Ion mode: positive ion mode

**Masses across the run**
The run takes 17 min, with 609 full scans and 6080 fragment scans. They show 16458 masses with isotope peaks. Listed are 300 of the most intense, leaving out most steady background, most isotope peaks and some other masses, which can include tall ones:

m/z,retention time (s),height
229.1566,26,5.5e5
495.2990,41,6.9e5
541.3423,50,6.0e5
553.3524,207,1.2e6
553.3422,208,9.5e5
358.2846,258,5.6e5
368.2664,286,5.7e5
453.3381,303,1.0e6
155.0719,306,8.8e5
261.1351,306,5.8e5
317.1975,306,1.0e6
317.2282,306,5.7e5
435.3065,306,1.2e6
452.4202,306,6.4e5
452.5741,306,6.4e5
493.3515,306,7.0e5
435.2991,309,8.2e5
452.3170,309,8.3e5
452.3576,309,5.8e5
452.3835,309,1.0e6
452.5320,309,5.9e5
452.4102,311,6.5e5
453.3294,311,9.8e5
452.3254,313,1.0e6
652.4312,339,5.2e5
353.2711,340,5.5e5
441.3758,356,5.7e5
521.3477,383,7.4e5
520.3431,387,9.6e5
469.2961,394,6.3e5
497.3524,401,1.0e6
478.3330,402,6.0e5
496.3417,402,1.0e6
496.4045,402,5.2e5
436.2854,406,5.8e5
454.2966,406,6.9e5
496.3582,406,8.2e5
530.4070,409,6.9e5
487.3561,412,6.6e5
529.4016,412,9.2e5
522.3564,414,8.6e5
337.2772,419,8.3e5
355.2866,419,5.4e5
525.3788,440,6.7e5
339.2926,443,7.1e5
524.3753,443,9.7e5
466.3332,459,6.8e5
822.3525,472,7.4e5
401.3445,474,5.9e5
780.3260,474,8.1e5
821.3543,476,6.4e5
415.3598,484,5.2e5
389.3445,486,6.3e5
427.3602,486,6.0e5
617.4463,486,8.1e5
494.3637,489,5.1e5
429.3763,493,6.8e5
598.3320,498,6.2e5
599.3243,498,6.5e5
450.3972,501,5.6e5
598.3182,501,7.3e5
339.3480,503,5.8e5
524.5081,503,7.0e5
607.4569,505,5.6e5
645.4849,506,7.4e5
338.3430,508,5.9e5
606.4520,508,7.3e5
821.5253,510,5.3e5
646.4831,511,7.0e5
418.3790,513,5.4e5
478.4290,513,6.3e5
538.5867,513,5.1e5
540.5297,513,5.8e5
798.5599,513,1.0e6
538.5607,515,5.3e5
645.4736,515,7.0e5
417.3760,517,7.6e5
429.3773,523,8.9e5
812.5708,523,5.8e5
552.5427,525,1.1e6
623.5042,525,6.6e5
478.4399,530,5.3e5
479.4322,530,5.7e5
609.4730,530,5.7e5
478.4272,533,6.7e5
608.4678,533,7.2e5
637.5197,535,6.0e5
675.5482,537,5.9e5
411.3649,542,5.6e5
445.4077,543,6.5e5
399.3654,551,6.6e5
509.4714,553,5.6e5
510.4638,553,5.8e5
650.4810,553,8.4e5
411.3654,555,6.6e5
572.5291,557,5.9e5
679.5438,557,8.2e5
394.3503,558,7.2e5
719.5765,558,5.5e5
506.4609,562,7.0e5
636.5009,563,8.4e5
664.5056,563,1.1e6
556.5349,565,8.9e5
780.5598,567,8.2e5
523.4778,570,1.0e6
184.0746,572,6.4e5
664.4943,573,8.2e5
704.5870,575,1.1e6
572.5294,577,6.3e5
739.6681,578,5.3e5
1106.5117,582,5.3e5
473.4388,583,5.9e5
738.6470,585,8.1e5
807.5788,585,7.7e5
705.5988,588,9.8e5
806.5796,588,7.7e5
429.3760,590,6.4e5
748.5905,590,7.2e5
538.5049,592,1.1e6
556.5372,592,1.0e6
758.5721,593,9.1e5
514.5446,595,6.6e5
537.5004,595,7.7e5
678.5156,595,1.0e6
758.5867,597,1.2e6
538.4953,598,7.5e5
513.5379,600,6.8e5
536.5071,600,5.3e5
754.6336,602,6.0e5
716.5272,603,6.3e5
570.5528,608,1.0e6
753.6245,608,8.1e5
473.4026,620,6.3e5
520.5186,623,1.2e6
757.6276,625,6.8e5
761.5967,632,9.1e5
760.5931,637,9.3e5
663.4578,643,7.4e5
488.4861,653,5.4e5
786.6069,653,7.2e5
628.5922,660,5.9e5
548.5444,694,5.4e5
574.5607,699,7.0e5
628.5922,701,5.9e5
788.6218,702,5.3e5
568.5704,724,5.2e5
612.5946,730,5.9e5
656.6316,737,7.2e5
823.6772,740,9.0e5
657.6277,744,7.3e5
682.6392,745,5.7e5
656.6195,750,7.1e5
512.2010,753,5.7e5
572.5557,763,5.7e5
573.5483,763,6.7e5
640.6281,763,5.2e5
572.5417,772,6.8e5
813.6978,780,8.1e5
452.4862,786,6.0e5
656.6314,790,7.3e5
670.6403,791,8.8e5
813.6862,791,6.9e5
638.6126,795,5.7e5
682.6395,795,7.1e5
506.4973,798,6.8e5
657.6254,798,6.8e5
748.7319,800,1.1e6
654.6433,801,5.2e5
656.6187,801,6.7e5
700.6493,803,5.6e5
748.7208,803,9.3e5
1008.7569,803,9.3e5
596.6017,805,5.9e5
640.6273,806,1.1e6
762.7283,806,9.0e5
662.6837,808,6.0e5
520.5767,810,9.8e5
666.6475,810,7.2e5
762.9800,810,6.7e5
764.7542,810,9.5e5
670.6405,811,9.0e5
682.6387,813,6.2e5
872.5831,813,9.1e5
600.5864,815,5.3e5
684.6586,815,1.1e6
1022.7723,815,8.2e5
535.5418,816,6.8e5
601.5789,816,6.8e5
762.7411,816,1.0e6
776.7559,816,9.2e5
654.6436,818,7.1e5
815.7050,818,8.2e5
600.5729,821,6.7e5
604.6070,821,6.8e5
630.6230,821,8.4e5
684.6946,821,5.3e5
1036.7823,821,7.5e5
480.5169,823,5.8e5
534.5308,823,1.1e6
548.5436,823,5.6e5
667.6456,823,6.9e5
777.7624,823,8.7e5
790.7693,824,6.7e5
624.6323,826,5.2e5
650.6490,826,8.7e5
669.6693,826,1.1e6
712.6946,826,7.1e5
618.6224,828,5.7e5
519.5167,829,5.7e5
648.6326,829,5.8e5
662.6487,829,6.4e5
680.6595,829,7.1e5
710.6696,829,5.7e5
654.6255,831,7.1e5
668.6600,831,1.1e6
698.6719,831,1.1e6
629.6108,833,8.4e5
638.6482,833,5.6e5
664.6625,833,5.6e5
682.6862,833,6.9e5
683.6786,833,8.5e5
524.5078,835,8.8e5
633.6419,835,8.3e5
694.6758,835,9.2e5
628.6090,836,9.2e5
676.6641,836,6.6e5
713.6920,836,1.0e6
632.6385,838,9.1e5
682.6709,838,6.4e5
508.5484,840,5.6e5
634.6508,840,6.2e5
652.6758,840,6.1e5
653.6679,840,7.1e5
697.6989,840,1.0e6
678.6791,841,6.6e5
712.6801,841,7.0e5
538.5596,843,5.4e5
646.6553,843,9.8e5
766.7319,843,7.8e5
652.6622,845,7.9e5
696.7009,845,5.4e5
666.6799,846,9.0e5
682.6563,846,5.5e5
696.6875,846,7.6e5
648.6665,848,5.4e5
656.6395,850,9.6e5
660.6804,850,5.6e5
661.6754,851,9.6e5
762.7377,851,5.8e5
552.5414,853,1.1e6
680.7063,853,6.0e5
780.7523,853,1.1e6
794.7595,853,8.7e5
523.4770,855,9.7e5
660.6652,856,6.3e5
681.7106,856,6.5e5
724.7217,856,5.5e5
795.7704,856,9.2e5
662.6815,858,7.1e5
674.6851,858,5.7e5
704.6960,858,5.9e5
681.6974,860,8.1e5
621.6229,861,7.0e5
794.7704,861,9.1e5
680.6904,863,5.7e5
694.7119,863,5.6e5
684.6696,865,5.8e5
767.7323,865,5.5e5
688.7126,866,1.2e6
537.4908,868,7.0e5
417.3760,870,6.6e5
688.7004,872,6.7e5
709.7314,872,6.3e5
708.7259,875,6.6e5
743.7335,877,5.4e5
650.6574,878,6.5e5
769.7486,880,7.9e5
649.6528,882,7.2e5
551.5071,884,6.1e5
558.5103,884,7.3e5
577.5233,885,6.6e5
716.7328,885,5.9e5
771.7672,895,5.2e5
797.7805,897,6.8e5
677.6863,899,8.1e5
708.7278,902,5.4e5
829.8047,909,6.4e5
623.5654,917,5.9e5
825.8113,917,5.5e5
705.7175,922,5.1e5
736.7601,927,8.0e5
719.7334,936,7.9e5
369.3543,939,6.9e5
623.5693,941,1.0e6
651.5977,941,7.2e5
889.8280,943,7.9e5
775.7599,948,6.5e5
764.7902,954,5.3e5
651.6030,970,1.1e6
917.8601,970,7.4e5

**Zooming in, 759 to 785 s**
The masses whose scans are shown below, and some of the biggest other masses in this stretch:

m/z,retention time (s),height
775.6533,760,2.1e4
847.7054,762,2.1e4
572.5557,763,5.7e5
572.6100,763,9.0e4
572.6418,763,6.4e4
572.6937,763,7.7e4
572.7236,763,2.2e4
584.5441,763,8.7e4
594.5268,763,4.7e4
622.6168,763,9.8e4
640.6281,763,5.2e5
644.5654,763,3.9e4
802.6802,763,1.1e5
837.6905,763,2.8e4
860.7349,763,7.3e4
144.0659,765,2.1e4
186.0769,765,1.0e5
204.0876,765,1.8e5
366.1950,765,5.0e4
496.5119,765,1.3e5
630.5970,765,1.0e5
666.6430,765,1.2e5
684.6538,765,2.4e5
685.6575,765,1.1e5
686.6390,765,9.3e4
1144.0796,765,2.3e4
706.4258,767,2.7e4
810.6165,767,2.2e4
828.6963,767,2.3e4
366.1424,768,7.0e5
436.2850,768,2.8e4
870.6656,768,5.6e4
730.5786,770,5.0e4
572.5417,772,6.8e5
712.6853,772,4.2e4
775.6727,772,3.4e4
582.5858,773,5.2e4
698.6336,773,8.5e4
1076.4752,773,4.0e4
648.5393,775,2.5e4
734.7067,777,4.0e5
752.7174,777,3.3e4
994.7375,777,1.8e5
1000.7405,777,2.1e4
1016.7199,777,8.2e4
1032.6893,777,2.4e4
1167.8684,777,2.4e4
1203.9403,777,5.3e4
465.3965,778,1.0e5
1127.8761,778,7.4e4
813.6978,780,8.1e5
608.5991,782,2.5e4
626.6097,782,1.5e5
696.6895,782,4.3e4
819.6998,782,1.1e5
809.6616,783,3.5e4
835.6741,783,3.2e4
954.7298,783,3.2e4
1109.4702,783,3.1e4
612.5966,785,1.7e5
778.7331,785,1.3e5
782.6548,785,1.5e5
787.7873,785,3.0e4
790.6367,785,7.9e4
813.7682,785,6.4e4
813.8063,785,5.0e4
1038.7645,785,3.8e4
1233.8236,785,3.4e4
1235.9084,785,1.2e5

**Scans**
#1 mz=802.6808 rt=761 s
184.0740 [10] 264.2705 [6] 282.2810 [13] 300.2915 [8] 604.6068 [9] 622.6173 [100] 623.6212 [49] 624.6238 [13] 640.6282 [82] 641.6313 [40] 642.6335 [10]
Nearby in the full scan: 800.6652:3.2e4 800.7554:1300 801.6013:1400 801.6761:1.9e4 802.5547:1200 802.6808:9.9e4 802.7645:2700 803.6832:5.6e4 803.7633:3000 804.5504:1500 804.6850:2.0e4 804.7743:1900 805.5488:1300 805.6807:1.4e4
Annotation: Ion C46H92NO9+, likely [M+H]+ of C46H91NO9; structure open. Class: Fatty Acyls.
Peak formulas, by exact mass:
  264.2705 C18H34N+
  282.2810 C18H36NO+
  300.2915 C18H38NO2+
  604.6068 C40H78NO2+
  622.6173 C40H80NO3+
  640.6282 C40H82NO4+

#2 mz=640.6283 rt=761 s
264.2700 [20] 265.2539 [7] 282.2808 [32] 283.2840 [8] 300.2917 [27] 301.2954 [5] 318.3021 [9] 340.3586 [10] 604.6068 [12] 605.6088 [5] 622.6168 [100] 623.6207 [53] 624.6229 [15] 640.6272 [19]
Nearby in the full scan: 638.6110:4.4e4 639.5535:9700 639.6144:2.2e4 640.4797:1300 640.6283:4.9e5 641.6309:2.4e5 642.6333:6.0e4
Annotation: The ion is C40H82NO4+. Class: Sphingolipids.
Peak formulas, by exact mass:
  264.2700 C18H34N+
  265.2539 C18H33O+
  282.2808 C18H36NO+
  300.2917 C18H38NO2+
  318.3021 C18H40NO3+
  340.3586 C22H46NO+
  604.6068 C40H78NO2+ (2 H2O lost)
  622.6168 C40H80NO3+ (H2O lost)
  640.6272 C40H82NO4+ (precursor)

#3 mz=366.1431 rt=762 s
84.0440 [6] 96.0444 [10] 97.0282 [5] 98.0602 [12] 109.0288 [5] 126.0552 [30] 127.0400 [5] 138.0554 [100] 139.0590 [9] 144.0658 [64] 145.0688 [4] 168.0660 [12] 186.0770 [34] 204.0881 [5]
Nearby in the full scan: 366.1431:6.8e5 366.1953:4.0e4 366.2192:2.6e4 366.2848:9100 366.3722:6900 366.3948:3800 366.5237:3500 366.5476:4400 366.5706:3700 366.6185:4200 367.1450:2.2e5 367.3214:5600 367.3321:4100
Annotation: The ion is C14H24NO10+.
Peak formulas, by exact mass:
  84.0440 C4H6NO+
  96.0444 C5H6NO+
  97.0282 C5H5O2+
  98.0602 C5H8NO+
  109.0288 C6H5O2+
  126.0552 C6H8NO2+
  127.0400 C6H7O3+
  138.0554 C7H8NO2+
  144.0658 C6H10NO3+
  168.0660 C8H10NO3+
  186.0770 C8H12NO4+
  204.0881 C8H14NO5+

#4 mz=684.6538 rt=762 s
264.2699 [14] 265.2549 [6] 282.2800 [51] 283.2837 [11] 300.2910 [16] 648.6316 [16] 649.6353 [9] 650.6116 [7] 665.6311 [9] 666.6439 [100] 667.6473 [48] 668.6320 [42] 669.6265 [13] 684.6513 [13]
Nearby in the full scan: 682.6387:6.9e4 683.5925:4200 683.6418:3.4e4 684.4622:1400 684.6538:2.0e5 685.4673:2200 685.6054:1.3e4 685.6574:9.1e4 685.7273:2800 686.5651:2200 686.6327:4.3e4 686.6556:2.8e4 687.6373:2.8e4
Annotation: The ion is C42H86NO5+.
Peak formulas, by exact mass:
  264.2699 C18H34N+
  265.2549 C18H33O+
  282.2800 C18H36NO+
  300.2910 C18H38NO2+
  648.6316 C42H82NO3+ (2 H2O lost)
  650.6116 C41H80NO4+
  666.6439 C42H84NO4+ (H2O lost)
  684.6513 C42H86NO5+ (precursor)

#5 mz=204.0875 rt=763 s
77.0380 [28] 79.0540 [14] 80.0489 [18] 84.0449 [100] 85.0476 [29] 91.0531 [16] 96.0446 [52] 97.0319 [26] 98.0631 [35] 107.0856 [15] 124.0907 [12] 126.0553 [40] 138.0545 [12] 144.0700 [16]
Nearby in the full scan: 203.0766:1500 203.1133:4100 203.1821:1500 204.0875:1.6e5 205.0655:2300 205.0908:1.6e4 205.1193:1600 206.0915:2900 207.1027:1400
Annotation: The ion is C8H14NO5+.
Peak formulas, by exact mass:
  77.0380 C6H5+
  79.0540 C6H7+
  80.0489 C5H6N+
  84.0449 C4H6NO+
  96.0446 C5H6NO+
  126.0553 C6H8NO2+ (C2H6O3 lost)
  138.0545 C7H8NO2+

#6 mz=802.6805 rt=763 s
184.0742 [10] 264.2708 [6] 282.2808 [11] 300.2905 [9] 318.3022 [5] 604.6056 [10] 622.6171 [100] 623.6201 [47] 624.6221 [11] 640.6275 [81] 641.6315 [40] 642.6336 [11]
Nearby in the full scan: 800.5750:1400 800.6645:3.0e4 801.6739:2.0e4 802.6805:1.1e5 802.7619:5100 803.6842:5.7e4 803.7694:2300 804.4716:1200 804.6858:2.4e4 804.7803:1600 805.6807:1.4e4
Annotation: Ion C46H92NO9+, likely [M+H]+ of C46H91NO9; structure open.
Peak formulas, by exact mass:
  264.2708 C18H34N+
  282.2808 C18H36NO+
  300.2905 C18H38NO2+
  318.3022 C18H40NO3+
  604.6056 C40H78NO2+
  622.6171 C40H80NO3+
  640.6275 C40H82NO4+

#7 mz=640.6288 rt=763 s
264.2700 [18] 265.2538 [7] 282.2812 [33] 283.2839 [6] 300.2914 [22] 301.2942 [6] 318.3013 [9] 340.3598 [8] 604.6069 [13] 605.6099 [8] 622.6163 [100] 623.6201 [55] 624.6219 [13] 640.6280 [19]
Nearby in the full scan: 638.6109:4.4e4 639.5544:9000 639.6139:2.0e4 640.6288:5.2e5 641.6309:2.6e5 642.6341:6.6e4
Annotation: The ion is C40H82NO4+. Class: Sphingolipids.
Peak formulas, by exact mass:
  264.2700 C18H34N+
  265.2538 C18H33O+
  282.2812 C18H36NO+
  300.2914 C18H38NO2+
  318.3013 C18H40NO3+
  340.3598 C22H46NO+
  604.6069 C40H78NO2+ (2 H2O lost)
  622.6163 C40H80NO3+ (H2O lost)
  640.6280 C40H82NO4+ (precursor)

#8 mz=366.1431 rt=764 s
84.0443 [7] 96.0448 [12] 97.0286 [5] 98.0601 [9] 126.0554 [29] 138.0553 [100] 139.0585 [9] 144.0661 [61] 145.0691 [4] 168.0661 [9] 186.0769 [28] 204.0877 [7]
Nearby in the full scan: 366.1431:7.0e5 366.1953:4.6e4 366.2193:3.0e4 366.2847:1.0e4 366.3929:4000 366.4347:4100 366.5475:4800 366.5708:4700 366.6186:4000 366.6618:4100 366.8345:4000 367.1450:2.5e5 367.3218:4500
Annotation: The ion is C14H24NO10+. Class: Organooxygen compounds.
Peak formulas, by exact mass:
  84.0443 C4H6NO+
  96.0448 C5H6NO+
  97.0286 C5H5O2+
  98.0601 C5H8NO+
  126.0554 C6H8NO2+
  138.0553 C7H8NO2+
  144.0661 C6H10NO3+
  168.0661 C8H10NO3+
  186.0769 C8H12NO4+
  204.0877 C8H14NO5+

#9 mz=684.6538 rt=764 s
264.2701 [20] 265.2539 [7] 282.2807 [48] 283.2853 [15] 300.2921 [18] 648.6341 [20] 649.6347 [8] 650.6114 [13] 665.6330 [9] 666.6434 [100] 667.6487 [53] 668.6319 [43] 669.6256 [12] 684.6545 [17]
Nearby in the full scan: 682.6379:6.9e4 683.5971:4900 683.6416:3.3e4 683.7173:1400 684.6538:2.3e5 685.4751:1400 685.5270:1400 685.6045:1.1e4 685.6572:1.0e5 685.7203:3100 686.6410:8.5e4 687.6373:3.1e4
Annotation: The ion is C42H86NO5+.
Peak formulas, by exact mass:
  264.2701 C18H34N+
  265.2539 C18H33O+
  282.2807 C18H36NO+
  300.2921 C18H38NO2+
  648.6341 C42H82NO3+ (2 H2O lost)
  650.6114 C41H80NO4+
  666.6434 C42H84NO4+ (H2O lost)
  684.6545 C42H86NO5+ (precursor)

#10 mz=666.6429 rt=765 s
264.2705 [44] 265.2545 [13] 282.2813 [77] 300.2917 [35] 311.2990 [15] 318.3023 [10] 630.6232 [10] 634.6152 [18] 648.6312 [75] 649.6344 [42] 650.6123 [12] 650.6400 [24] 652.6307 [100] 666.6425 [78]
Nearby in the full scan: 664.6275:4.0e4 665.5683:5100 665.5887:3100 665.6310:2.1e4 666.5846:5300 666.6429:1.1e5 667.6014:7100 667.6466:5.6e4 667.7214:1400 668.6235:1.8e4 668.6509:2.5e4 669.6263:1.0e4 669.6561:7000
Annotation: The ion is C42H84NO4+.
Peak formulas, by exact mass:
  264.2705 C18H34N+
  265.2545 C18H33O+
  282.2813 C18H36NO+
  300.2917 C18H38NO2+
  318.3023 C18H40NO3+
  630.6232 C42H80NO2+ (2 H2O lost)
  634.6152 C41H80NO3+ (CH4O lost)
  648.6312 C42H82NO3+ (H2O lost)
  650.6123 C41H80NO4+ (CH4 lost)
  666.6425 C42H84NO4+ (precursor)

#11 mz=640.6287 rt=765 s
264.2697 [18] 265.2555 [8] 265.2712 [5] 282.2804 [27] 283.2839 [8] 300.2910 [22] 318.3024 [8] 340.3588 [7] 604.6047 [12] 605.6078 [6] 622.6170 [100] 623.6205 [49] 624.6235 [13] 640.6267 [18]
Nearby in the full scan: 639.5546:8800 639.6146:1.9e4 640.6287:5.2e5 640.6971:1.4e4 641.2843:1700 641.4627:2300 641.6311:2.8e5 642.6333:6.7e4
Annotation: The ion is C40H82NO4+. Class: Sphingolipids.
Peak formulas, by exact mass:
  264.2697 C18H34N+
  282.2804 C18H36NO+
  300.2910 C18H38NO2+
  318.3024 C18H40NO3+
  340.3588 C22H46NO+
  604.6047 C40H78NO2+ (2 H2O lost)
  622.6170 C40H80NO3+ (H2O lost)
  640.6267 C40H82NO4+ (precursor)

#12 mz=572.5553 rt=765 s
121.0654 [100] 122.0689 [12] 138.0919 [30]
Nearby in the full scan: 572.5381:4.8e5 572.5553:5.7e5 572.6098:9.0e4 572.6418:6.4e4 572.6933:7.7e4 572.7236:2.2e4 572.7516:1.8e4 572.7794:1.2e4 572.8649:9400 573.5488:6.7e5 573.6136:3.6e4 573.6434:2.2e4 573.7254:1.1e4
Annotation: Formula candidates: C37H70N3O+ 0.25. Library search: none. The spectrum may be mixed.

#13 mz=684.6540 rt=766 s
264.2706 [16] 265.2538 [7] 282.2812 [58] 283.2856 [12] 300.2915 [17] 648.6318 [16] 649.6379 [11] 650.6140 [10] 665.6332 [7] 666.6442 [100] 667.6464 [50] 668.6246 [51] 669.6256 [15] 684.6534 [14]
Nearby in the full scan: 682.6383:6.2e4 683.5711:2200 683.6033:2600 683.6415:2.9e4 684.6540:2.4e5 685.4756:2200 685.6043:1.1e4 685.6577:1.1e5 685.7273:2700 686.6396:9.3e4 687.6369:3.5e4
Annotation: The ion is C42H86NO5+. Class: Sphingolipids.
Peak formulas, by exact mass:
  264.2706 C18H34N+
  265.2538 C18H33O+
  282.2812 C18H36NO+
  300.2915 C18H38NO2+
  648.6318 C42H82NO3+ (2 H2O lost)
  650.6140 C41H80NO4+
  666.6442 C42H84NO4+ (H2O lost)
  668.6246 C41H82NO5+ (CH4 lost)
  684.6534 C42H86NO5+ (precursor)

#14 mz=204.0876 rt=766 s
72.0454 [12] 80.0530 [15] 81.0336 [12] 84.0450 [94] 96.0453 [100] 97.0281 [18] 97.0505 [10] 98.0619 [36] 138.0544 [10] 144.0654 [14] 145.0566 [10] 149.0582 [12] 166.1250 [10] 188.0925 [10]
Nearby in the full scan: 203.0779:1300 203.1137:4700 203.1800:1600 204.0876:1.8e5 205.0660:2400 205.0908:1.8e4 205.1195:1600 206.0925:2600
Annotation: The ion is C8H14NO5+.
Peak formulas, by exact mass:
  72.0454 C3H6NO+
  81.0336 C5H5O+
  84.0450 C4H6NO+
  96.0453 C5H6NO+
  97.0281 C5H5O2+
  138.0544 C7H8NO2+
  144.0654 C6H10NO3+ (C2H4O2 lost)

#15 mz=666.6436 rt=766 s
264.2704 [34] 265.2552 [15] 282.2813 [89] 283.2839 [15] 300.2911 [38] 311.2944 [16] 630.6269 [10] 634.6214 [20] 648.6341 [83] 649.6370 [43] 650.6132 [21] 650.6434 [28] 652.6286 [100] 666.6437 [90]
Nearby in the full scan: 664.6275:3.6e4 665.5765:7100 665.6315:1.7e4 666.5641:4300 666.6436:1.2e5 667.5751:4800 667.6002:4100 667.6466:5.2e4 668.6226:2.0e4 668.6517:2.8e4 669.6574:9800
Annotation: The ion is C42H84NO4+.
Peak formulas, by exact mass:
  264.2704 C18H34N+
  265.2552 C18H33O+
  282.2813 C18H36NO+
  300.2911 C18H38NO2+
  311.2944 C20H39O2+
  648.6341 C42H82NO3+ (H2O lost)
  650.6132 C41H80NO4+ (CH4 lost)
  652.6286 C41H82NO4+ (CH2 lost)
  666.6437 C42H84NO4+ (precursor)

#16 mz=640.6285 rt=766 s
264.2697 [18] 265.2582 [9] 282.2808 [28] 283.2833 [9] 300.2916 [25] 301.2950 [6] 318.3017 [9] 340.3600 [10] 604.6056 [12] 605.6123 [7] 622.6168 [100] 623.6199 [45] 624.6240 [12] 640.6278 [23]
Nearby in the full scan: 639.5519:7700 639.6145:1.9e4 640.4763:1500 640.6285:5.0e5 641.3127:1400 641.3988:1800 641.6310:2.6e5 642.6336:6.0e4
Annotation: The ion is C40H82NO4+. Class: Sphingolipids.
Peak formulas, by exact mass:
  264.2697 C18H34N+
  282.2808 C18H36NO+
  300.2916 C18H38NO2+
  318.3017 C18H40NO3+
  340.3600 C22H46NO+
  604.6056 C40H78NO2+ (2 H2O lost)
  622.6168 C40H80NO3+ (H2O lost)
  640.6278 C40H82NO4+ (precursor)

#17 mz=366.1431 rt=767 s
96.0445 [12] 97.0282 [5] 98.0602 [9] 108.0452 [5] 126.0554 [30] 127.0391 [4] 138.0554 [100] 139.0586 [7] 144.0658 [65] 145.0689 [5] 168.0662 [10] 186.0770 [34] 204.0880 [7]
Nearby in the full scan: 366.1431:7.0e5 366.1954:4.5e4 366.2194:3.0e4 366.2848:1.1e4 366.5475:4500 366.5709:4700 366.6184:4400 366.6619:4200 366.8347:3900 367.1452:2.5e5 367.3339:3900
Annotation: [M+H-H2O]+, C14H25NO11, OCC1OC(OC2C(O)C(CO)OC(O)C2NC(C)=O)C(O)C(O)C1O, Glycan Lacto-N-biose [level 2] Regioisomers cannot be ruled out by MS2.
Peak formulas, by exact mass:
  96.0445 C5H6NO+
  97.0282 C5H5O2+
  98.0602 C5H8NO+
  126.0554 C6H8NO2+
  127.0391 C6H7O3+
  138.0554 C7H8NO2+
  144.0658 C6H10NO3+
  168.0662 C8H10NO3+
  186.0770 C8H12NO4+
  204.0880 C8H14NO5+

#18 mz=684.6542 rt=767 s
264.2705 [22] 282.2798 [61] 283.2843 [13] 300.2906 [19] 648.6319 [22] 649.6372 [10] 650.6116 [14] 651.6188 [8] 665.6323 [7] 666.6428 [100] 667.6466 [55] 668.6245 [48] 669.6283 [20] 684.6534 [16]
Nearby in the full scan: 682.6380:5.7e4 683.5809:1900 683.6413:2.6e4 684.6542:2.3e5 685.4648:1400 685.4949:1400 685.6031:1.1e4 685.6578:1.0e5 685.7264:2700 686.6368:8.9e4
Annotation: The ion is C42H86NO5+. Class: Sphingolipids.
Peak formulas, by exact mass:
  264.2705 C18H34N+
  282.2798 C18H36NO+
  300.2906 C18H38NO2+
  648.6319 C42H82NO3+ (2 H2O lost)
  650.6116 C41H80NO4+
  666.6428 C42H84NO4+ (H2O lost)
  668.6245 C41H82NO5+ (CH4 lost)
  684.6534 C42H86NO5+ (precursor)

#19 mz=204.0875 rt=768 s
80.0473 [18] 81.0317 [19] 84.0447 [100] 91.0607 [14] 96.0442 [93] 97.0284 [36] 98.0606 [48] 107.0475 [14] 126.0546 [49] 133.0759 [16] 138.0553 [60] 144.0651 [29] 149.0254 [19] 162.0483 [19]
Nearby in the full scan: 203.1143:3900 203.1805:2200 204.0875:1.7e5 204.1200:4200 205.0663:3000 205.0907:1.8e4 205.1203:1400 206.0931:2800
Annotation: The ion is C8H14NO5+.
Structure candidates for C8H15NO6 [M+H-H2O]+, most likely first:
  N-acetylglucosamine, CC(=O)NC1C(O)OC(CO)C(O)C1O, p=0.16
  N-Acetyl-D-Mannosamine, CC(=O)NC(C=O)C(O)C(O)C(O)CO, p=0.08
  not listed, p=0.76
Peak formulas, by exact mass:
  84.0447 C4H6NO+
  96.0442 C5H6NO+
  97.0284 C5H5O2+
  98.0606 C5H8NO+
  126.0546 C6H8NO2+ (C2H6O3 lost)
  138.0553 C7H8NO2+
  144.0651 C6H10NO3+ (C2H4O2 lost)

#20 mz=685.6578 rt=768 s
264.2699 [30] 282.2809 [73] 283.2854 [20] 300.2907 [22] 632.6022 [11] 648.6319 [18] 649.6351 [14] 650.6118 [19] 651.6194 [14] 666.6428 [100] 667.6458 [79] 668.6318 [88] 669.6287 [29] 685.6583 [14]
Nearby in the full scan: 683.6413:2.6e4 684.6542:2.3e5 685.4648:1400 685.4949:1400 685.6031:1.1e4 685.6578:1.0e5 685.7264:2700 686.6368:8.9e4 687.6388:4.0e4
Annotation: Likely the lipid Cer 42:0;O4 (C42H85NO5, [M+H]+). What was isolated is the M+1 isotope of that ion.

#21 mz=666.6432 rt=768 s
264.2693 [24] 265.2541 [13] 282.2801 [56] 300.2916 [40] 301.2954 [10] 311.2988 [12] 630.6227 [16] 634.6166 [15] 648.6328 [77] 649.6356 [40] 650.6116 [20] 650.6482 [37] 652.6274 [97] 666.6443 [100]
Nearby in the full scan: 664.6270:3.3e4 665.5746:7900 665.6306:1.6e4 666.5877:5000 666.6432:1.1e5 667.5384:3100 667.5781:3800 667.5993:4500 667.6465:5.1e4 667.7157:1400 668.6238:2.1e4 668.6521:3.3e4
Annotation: The ion is C42H84NO4+.
Peak formulas, by exact mass:
  264.2693 C18H34N+
  265.2541 C18H33O+
  282.2801 C18H36NO+
  300.2916 C18H38NO2+
  630.6227 C42H80NO2+ (2 H2O lost)
  634.6166 C41H80NO3+ (CH4O lost)
  648.6328 C42H82NO3+ (H2O lost)
  650.6116 C41H80NO4+ (CH4 lost)
  652.6274 C41H82NO4+ (CH2 lost)
  666.6443 C42H84NO4+ (precursor)

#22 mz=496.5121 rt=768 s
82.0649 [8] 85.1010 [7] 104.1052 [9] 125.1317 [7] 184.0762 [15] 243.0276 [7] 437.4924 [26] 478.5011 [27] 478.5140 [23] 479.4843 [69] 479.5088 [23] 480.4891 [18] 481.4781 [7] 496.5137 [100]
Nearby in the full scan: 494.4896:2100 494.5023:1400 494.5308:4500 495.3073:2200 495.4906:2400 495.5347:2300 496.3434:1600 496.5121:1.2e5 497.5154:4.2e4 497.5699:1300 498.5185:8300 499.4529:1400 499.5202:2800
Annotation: The ion is C32H66NO2+.
Peak formulas, by exact mass:
  82.0649 C5H8N+
  85.1010 C6H13+
  478.5011 C32H64NO+ (H2O lost)
  479.4843 C32H63O2+ (NH3 lost)
  496.5137 C32H66NO2+ (precursor)

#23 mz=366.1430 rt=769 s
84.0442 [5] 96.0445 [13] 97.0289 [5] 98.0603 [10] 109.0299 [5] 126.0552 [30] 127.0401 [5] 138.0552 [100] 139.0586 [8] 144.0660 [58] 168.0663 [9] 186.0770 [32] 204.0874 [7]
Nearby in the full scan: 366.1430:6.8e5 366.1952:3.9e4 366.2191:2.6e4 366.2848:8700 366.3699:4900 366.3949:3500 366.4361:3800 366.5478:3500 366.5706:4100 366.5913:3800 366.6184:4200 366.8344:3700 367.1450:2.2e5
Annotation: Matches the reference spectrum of Glycan Lacto-N-biose. Formula C14H25NO11, ion [M+H-H2O]+, structure CC(=O)NC1C(O)OC(CO)C(O)C1OC1OC(CO)C(O)C(O)C1O. Isomers are not excluded.
Peak formulas, by exact mass:
  84.0442 C4H6NO+
  96.0445 C5H6NO+
  97.0289 C5H5O2+
  98.0603 C5H8NO+
  126.0552 C6H8NO2+
  127.0401 C6H7O3+
  138.0552 C7H8NO2+
  144.0660 C6H10NO3+
  168.0663 C8H10NO3+
  186.0770 C8H12NO4+
  204.0874 C8H14NO5+

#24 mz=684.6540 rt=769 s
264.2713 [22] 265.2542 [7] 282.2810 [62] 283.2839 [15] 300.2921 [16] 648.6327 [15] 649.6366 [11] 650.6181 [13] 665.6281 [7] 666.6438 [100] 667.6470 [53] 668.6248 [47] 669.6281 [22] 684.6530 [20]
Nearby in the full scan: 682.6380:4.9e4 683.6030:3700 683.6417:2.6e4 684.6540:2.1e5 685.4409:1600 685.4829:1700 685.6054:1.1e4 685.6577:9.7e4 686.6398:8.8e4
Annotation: The ion is C42H86NO5+. Class: Sphingolipids.
Peak formulas, by exact mass:
  264.2713 C18H34N+
  265.2542 C18H33O+
  282.2810 C18H36NO+
  300.2921 C18H38NO2+
  648.6327 C42H82NO3+ (2 H2O lost)
  666.6438 C42H84NO4+ (H2O lost)
  668.6248 C41H82NO5+ (CH4 lost)
  684.6530 C42H86NO5+ (precursor)

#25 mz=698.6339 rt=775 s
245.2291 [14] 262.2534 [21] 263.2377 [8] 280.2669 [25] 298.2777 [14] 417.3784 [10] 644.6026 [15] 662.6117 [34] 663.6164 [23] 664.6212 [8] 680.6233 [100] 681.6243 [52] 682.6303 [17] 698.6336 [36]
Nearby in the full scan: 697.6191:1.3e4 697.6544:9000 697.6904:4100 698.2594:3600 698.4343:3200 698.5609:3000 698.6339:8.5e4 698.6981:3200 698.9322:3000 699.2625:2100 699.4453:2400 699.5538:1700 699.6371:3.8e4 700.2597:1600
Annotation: Tentatively the lipid Cer 42:1;O5 (C42H83NO6, [M+H]+).
Peak formulas, by exact mass:
  262.2534 C18H32N+
  263.2377 C18H31O+
  644.6026 C42H78NO3+ (3 H2O lost)
  662.6117 C42H80NO4+ (2 H2O lost)
  680.6233 C42H82NO5+ (H2O lost)
  698.6336 C42H84NO6+ (precursor)

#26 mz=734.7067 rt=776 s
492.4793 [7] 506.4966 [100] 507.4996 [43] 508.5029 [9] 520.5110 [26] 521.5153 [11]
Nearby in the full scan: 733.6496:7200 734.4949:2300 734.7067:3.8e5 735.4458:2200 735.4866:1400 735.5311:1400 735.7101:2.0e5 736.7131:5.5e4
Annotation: Formula candidates: C47H92NO4+ 0.85. If C47H92NO4+: peaks explained: 520.5110 C34H66NO2+, 506.4966 C33H64NO2+, 492.4793 C32H62NO2+. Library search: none.

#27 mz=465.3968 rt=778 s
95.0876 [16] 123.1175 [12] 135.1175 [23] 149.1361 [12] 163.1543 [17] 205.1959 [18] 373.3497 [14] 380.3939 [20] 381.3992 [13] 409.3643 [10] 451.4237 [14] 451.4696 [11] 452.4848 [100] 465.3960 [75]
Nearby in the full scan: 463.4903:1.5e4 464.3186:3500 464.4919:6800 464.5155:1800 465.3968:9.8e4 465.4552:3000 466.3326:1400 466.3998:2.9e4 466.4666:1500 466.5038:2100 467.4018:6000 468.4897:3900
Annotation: Small ions: 135.1175 C10H15+, 123.1175 C9H15+. No confident formula. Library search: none.

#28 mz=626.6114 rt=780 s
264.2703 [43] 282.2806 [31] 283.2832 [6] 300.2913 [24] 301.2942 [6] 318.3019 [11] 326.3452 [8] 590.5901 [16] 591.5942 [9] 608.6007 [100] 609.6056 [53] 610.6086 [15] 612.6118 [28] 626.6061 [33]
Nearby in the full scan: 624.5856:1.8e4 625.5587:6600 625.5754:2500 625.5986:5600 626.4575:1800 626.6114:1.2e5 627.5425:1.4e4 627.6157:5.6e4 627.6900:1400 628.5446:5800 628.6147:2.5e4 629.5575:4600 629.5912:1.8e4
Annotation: Likely the lipid Cer 39:0;O3 (C39H79NO4, [M+H]+).
Peak formulas, by exact mass:
  264.2703 C18H34N+
  282.2806 C18H36NO+
  300.2913 C18H38NO2+
  318.3019 C18H40NO3+
  590.5901 C39H76NO2+ (2 H2O lost)
  608.6007 C39H78NO3+ (H2O lost)
  626.6061 C39H80NO4+ (precursor)

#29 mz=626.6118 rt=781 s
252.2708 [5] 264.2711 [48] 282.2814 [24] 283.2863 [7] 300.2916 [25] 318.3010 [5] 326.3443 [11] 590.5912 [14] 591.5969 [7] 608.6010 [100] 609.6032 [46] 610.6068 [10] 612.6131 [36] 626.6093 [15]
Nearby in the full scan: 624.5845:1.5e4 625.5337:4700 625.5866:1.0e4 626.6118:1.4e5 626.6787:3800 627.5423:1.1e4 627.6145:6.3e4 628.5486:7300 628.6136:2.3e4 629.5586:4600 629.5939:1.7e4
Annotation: Likely the lipid Cer 39:0;O3 (C39H79NO4, [M+H]+).
Peak formulas, by exact mass:
  252.2708 C17H34N+
  264.2711 C18H34N+
  282.2814 C18H36NO+
  300.2916 C18H38NO2+
  318.3010 C18H40NO3+
  326.3443 C21H44NO+
  590.5912 C39H76NO2+ (2 H2O lost)
  608.6010 C39H78NO3+ (H2O lost)
  626.6093 C39H80NO4+ (precursor)

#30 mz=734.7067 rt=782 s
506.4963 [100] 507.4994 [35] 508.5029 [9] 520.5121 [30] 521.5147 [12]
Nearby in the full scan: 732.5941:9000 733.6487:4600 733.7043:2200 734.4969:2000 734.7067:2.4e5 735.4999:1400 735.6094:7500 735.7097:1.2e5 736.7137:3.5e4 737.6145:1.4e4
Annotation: Formula candidates: C47H92NO4+ 0.83. If C47H92NO4+: peaks explained: 520.5121 C34H66NO2+, 506.4963 C33H64NO2+. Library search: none.

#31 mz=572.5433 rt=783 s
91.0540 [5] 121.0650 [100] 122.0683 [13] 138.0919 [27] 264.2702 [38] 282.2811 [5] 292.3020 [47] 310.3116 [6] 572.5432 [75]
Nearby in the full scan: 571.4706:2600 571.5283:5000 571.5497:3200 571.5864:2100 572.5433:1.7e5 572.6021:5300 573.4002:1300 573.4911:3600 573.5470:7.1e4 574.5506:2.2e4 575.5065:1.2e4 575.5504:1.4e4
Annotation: Lipid: Cer 38:3;O2 (C38H71NO3, [M+H-H2O]+).
Peak formulas, by exact mass:
  91.0540 C7H7+
  121.0650 C8H9O+
  138.0919 C8H12NO+
  264.2702 C18H34N+
  282.2811 C18H36NO+
  292.3020 C20H38N+
  310.3116 C20H40NO+
  572.5432 C38H70NO2+ (precursor)

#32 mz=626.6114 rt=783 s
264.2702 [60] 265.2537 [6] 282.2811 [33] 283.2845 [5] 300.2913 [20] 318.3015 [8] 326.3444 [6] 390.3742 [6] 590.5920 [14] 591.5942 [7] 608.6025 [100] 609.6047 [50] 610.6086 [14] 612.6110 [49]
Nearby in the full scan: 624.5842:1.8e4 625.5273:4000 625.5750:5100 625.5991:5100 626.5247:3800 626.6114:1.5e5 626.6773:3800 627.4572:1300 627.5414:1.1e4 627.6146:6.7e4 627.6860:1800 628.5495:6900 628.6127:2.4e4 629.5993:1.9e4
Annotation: Likely the lipid Cer 39:0;O3 (C39H79NO4, [M+H]+).
Peak formulas, by exact mass:
  264.2702 C18H34N+
  265.2537 C18H33O+
  282.2811 C18H36NO+
  300.2913 C18H38NO2+
  318.3015 C18H40NO3+
  326.3444 C21H44NO+
  590.5920 C39H76NO2+ (2 H2O lost)
  608.6025 C39H78NO3+ (H2O lost)

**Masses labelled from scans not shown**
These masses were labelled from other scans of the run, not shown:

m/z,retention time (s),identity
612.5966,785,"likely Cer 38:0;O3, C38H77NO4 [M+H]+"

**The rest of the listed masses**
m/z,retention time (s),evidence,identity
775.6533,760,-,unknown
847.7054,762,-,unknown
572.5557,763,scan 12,unknown
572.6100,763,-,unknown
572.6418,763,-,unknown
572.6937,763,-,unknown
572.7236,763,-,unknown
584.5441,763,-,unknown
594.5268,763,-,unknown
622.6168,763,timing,probably an in-source fragment of the molecule that gives 802.6802 (C46H91NO9)
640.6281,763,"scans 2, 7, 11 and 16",C40H82NO4+
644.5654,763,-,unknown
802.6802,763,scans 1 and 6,probably C46H91NO9 [M+H]+
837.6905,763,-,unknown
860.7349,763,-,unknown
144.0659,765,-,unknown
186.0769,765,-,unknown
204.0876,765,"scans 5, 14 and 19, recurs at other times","C8H14NO5+ (perhaps background, or a peak's tail)"
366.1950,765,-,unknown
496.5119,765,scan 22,C32H66NO2+
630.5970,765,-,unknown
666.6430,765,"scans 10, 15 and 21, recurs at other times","C42H84NO4+ (perhaps background, or a peak's tail)"
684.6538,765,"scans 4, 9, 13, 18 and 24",C42H86NO5+
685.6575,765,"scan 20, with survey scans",probably an isotope peak of 684.6538
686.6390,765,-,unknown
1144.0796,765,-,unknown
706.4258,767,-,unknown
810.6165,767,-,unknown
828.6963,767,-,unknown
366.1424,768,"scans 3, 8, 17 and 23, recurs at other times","putatively Glycan Lacto-N-biose or an isomer, C14H25NO11 [M+H-H2O]+ (perhaps background, or a peak's tail)"
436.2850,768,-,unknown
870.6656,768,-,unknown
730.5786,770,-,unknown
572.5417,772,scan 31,"Cer 38:3;O2, C38H71NO3 [M+H-H2O]+"
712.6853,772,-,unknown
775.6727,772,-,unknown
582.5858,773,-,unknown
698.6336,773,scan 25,"tentatively Cer 42:1;O5, C42H83NO6 [M+H]+"
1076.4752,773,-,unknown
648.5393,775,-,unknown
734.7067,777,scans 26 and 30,unknown
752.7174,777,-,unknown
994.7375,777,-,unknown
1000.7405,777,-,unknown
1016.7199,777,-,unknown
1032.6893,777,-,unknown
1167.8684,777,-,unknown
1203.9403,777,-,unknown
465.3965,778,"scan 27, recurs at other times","unknown (perhaps background, or a peak's tail)"
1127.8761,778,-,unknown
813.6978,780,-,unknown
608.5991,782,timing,probably [M+H-H2O]+ of the molecule that gives 626.6097 (likely Cer 39:0;O3)
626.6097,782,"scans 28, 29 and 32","likely Cer 39:0;O3, C39H79NO4 [M+H]+"
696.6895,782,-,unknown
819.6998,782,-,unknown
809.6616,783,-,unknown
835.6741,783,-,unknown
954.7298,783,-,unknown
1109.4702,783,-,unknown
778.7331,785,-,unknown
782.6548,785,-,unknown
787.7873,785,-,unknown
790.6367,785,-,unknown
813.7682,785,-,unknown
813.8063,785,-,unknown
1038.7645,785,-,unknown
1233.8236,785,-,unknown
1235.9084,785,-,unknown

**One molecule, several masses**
- At 763 s, 2 masses probably come from one molecule, C46H91NO9: 802.6802 [M+H]+ and 622.6168 fragment.
- At 782 s, 2 masses probably come from one molecule, likely Cer 39:0;O3 (C39H79NO4): 626.6097 [M+H]+ and 608.5991 [M+H-H2O]+.